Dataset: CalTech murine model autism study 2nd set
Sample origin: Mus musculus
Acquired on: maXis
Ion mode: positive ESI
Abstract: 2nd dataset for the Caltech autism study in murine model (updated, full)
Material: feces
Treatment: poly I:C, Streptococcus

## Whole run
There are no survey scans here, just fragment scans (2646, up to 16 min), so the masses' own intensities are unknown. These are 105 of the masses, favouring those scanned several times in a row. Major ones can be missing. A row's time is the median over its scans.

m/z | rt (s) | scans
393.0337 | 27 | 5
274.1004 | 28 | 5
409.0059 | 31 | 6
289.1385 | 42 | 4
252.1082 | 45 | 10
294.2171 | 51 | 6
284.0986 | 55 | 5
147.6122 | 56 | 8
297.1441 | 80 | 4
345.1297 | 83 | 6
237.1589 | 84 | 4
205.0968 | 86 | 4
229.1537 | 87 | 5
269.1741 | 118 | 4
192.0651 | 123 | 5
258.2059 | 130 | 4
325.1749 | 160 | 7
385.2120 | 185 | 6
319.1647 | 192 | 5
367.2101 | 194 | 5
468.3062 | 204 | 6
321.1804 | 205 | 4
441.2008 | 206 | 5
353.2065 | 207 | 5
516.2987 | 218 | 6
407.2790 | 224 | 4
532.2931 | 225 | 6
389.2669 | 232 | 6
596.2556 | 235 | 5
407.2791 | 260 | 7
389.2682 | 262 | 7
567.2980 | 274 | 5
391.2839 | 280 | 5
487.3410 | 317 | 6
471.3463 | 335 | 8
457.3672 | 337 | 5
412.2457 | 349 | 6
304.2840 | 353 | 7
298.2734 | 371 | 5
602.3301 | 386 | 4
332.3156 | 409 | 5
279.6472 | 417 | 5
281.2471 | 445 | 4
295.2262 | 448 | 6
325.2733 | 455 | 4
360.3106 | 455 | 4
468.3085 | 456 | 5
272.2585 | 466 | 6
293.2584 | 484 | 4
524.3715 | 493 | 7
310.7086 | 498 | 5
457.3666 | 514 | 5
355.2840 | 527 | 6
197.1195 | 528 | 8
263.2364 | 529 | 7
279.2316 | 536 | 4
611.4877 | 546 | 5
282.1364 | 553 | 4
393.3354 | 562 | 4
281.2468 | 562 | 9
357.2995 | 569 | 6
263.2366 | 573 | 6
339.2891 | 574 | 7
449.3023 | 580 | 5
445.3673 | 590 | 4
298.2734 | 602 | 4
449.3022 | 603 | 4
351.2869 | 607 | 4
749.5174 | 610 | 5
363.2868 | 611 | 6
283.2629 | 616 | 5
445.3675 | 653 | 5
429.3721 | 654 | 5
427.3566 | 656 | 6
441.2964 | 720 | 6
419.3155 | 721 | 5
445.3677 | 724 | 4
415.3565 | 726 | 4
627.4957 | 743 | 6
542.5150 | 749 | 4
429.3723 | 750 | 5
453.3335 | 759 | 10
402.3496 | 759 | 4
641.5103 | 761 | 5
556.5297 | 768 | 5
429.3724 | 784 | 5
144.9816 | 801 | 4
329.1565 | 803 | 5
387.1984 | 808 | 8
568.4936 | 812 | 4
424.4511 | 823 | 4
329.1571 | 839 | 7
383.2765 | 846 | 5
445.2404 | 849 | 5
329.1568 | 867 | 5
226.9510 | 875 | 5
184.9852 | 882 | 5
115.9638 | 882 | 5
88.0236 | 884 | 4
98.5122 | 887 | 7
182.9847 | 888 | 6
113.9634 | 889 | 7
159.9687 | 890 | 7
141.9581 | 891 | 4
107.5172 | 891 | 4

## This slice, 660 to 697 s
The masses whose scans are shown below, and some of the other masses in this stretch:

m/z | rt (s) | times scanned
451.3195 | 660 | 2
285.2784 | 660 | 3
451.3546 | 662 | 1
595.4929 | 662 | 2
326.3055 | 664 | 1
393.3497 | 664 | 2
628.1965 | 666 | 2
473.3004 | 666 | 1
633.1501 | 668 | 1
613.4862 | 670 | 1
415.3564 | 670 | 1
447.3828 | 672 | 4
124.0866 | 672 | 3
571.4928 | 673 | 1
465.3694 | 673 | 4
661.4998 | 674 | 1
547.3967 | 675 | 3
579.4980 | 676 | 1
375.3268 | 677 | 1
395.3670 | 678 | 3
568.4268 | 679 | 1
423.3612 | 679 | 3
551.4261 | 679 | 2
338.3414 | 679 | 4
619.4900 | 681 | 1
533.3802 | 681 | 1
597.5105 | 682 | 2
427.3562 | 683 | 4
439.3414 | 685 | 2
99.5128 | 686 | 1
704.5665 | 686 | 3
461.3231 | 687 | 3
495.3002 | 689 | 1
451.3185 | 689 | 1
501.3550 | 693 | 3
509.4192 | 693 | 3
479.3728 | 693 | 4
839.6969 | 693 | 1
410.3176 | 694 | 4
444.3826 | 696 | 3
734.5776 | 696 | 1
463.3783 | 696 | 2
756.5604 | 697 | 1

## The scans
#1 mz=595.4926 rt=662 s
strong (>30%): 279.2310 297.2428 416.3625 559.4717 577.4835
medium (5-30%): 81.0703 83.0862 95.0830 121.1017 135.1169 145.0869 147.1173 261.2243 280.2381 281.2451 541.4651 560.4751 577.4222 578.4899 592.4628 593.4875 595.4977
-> Ion C36H67O6+, likely [M+H]+ of C36H66O6; structure open. Confidence 0.78.
Peak formulas, by exact mass: 81.0703: C6H9+ | 83.0862: C6H11+ | 121.1017: C9H13+ | 135.1169: C10H15+ | 147.1173: C11H15+ | 279.2310: C18H31O2+ | 297.2428: C18H33O3+ | 416.3625: C28H48O2+• | 559.4717: C36H63O4+ | 577.4835: C36H65O5+ | 578.4899: C36H66O5+• | 595.4977: precursor

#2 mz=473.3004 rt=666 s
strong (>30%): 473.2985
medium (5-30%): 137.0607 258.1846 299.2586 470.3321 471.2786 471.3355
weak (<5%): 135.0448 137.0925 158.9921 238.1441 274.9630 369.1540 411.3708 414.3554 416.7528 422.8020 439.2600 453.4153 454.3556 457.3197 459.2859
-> Tentative composition C27H41N2O5+.

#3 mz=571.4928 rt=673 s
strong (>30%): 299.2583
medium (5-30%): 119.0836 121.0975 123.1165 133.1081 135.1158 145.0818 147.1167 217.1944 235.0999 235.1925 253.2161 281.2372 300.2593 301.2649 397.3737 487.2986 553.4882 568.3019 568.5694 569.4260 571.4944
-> Composition C34H67O6+; not identified further. Confidence 0.95. Likely class: Fatty Acyls.
Peak formulas, by exact mass: 123.1165: C9H15+ | 135.1158: C10H15+ | 147.1167: C11H15+ | 217.1944: C16H25+ | 253.2161: C16H29O2+ | 299.2583: C18H35O3+ | 571.4944: precursor

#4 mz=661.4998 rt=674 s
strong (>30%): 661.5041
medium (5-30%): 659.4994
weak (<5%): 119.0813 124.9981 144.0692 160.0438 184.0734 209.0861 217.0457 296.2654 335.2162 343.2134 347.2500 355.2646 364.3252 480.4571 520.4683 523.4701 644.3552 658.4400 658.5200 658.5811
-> Fragments with one fitting formula: 119.0813 C4H11N2O2+.

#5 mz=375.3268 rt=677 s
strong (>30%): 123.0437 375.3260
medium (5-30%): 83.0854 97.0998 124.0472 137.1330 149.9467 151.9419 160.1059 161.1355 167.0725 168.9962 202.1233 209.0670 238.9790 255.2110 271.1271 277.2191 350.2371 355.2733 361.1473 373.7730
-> Fragments with one fitting formula: 123.0437 C7H7O2+, 83.0854 C6H11+.

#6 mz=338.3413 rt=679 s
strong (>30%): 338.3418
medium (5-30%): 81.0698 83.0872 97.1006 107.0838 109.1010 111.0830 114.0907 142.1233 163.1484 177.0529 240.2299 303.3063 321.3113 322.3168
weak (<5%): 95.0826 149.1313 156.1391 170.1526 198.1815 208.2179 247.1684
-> Composition C22H44NO+; not identified further.

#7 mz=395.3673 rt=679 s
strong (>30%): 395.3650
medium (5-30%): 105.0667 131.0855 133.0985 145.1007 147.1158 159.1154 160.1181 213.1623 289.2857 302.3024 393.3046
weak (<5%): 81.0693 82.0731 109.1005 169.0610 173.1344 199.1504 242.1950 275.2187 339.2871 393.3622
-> Composition C29H47+; not identified further. A better scan would help confirm this.

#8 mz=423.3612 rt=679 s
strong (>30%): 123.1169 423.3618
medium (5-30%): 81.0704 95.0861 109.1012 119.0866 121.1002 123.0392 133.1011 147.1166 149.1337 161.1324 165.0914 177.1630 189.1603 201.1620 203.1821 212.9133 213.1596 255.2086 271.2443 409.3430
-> Composition C30H47O+; not identified further.

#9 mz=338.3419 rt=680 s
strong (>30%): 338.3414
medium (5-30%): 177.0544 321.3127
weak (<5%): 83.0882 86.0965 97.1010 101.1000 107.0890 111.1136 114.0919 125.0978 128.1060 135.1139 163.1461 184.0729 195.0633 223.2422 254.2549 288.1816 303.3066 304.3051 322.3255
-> Composition C22H44NO+; not identified further.

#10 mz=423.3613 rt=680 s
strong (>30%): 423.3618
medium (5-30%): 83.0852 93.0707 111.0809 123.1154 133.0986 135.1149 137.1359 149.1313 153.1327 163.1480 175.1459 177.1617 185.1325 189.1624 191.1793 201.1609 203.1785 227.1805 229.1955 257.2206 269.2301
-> Tentative composition C30H47O+.

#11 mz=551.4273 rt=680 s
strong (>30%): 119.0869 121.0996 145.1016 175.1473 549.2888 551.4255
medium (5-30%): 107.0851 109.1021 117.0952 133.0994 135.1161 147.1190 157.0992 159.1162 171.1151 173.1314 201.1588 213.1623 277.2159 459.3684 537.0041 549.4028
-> Fragments with one fitting formula: 159.1162 C12H15+, 145.1016 C11H13+, 135.1161 C10H15+, 107.0851 C8H11+.

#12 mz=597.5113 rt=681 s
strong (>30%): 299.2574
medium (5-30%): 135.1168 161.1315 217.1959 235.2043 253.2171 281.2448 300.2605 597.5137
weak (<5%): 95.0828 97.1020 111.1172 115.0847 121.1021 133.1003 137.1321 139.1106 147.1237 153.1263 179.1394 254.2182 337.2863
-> Tentative composition C36H69O6+. Confidence 0.81.
Peak formulas, by exact mass: 97.1020: C7H13+ | 111.1172: C8H15+ | 135.1168: C10H15+ | 137.1321: C10H17+ | 153.1263: C10H17O+ | 161.1315: C12H17+ | 235.2043: C16H27O+ | 299.2574: C18H35O3+ | 597.5137: precursor

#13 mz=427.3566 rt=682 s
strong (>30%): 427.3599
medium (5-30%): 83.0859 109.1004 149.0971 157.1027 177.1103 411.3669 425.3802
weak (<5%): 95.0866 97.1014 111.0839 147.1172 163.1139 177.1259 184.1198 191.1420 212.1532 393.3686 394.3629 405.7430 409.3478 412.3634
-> Mass differences fit H2S to 393.3686. Fragments with one fitting formula: 147.1172 C11H15+, 109.1004 C8H13+, 97.1014 C7H13+, 83.0859 C6H11+.

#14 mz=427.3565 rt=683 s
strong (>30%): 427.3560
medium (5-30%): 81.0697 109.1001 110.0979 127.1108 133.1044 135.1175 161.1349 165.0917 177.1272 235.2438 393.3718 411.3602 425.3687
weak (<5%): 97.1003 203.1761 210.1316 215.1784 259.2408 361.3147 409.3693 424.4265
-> Tentative composition C29H47O2+.

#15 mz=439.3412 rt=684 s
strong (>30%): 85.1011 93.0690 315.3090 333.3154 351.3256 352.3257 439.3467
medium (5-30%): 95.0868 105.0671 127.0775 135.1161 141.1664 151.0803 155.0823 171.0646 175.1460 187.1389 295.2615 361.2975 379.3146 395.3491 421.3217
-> Tentative composition C26H47O5+.

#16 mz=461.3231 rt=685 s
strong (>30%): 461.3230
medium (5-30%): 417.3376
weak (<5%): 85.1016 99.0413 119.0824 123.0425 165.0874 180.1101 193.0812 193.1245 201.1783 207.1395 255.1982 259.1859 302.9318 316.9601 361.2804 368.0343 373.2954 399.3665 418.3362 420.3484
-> Fragments with one fitting formula: 85.1016 C6H13+.

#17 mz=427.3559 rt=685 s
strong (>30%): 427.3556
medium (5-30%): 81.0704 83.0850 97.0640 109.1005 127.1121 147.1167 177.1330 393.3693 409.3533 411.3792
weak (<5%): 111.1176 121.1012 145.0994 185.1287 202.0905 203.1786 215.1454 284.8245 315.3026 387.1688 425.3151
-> Tentative composition C29H47O2+.

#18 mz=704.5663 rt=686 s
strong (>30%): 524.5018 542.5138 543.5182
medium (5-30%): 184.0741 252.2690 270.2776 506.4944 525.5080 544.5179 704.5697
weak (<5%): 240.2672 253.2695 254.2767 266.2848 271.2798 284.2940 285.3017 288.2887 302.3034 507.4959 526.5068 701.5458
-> Ion C39H78NO9+, likely [M+H]+ of C39H77NO9; structure open. Confidence 0.93. Likely class: Sphingolipids.
Peak formulas, by exact mass: 240.2672: C16H34N+ | 252.2690: C17H34N+ | 270.2776: C17H36NO+ | 506.4944: C33H64NO2+ | 524.5018: C33H66NO3+ | 542.5138: C33H68NO4+ | 704.5697: precursor

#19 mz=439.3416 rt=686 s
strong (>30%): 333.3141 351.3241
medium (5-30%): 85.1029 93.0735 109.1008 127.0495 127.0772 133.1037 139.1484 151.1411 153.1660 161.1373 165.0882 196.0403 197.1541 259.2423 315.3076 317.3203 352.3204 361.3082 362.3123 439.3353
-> Tentative composition C26H47O5+.

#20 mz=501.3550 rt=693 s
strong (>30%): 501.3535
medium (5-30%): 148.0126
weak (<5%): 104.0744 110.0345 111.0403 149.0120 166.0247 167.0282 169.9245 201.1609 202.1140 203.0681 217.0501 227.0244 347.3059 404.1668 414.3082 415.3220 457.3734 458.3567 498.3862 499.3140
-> Ion C29H50NaO5+, likely [M+Na]+ of C29H50O5; structure open. This ion alone may not settle the call. Confidence 0.78.
Peak formulas, by exact mass: 148.0126: C6H5NaO3+• | 203.0681: C10H12NaO3+ | 501.3535: precursor

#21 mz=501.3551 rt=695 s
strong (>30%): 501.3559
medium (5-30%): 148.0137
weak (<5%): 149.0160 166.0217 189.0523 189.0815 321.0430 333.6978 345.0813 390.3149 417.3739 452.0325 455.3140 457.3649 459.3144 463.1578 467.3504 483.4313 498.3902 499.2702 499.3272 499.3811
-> Ion C29H50NaO5+, likely [M+Na]+ of C29H50O5; structure open. This ion alone may not settle the call. Confidence 0.78.
Peak formulas, by exact mass: 148.0137: C6H5NaO3+• | 189.0523: C9H10NaO3+ | 417.3739: C28H49O2+ | 455.3140: C27H44NaO4+ | 457.3649: C28H50NaO3+ | 501.3559: precursor

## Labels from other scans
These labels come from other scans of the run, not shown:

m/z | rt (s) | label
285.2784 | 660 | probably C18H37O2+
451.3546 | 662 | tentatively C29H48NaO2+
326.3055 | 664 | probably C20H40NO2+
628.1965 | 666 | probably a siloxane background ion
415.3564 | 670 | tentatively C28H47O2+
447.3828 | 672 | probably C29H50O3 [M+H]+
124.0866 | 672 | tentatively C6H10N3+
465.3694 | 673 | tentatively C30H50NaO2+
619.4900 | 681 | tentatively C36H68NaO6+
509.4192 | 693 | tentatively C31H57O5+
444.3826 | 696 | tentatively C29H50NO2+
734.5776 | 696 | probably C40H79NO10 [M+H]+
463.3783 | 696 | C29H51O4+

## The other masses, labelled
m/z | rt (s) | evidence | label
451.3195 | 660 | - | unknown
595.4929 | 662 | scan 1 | probably C36H66O6 [M+H]+
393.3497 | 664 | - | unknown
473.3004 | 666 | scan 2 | tentatively C27H41N2O5+
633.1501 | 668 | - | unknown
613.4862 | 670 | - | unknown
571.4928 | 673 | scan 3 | C34H67O6+
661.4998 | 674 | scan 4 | unknown
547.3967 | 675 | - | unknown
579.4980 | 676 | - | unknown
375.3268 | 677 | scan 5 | unknown
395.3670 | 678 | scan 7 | probably C29H47+
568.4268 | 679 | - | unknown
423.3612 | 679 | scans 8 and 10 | probably C30H47O+
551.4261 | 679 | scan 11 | unknown
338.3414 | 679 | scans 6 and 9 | probably C22H44NO+
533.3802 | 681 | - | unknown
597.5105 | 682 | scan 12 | tentatively C36H69O6+
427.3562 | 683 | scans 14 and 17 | tentatively C29H47O2+
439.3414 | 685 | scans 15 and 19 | tentatively C26H47O5+
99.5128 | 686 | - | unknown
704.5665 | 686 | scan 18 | probably C39H77NO9 [M+H]+
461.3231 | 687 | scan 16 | unknown
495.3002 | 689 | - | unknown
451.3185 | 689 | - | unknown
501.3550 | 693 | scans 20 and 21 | probably C29H50O5 [M+Na]+
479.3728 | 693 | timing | probably [M+H]+ of the molecule that gives 501.3550 (C29H50O5)
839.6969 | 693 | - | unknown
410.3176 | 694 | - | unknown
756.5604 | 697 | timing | probably [M+Na]+ of the molecule that gives 734.5776 (C40H79NO10)

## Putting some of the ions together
- At 693 s, 2 masses probably come from one molecule, C29H50O5: 501.3550 [M+Na]+ and 479.3728 [M+H]+.
- At 696 s, 2 masses probably come from one molecule, C40H79NO10: 734.5776 [M+H]+ and 756.5604 [M+Na]+.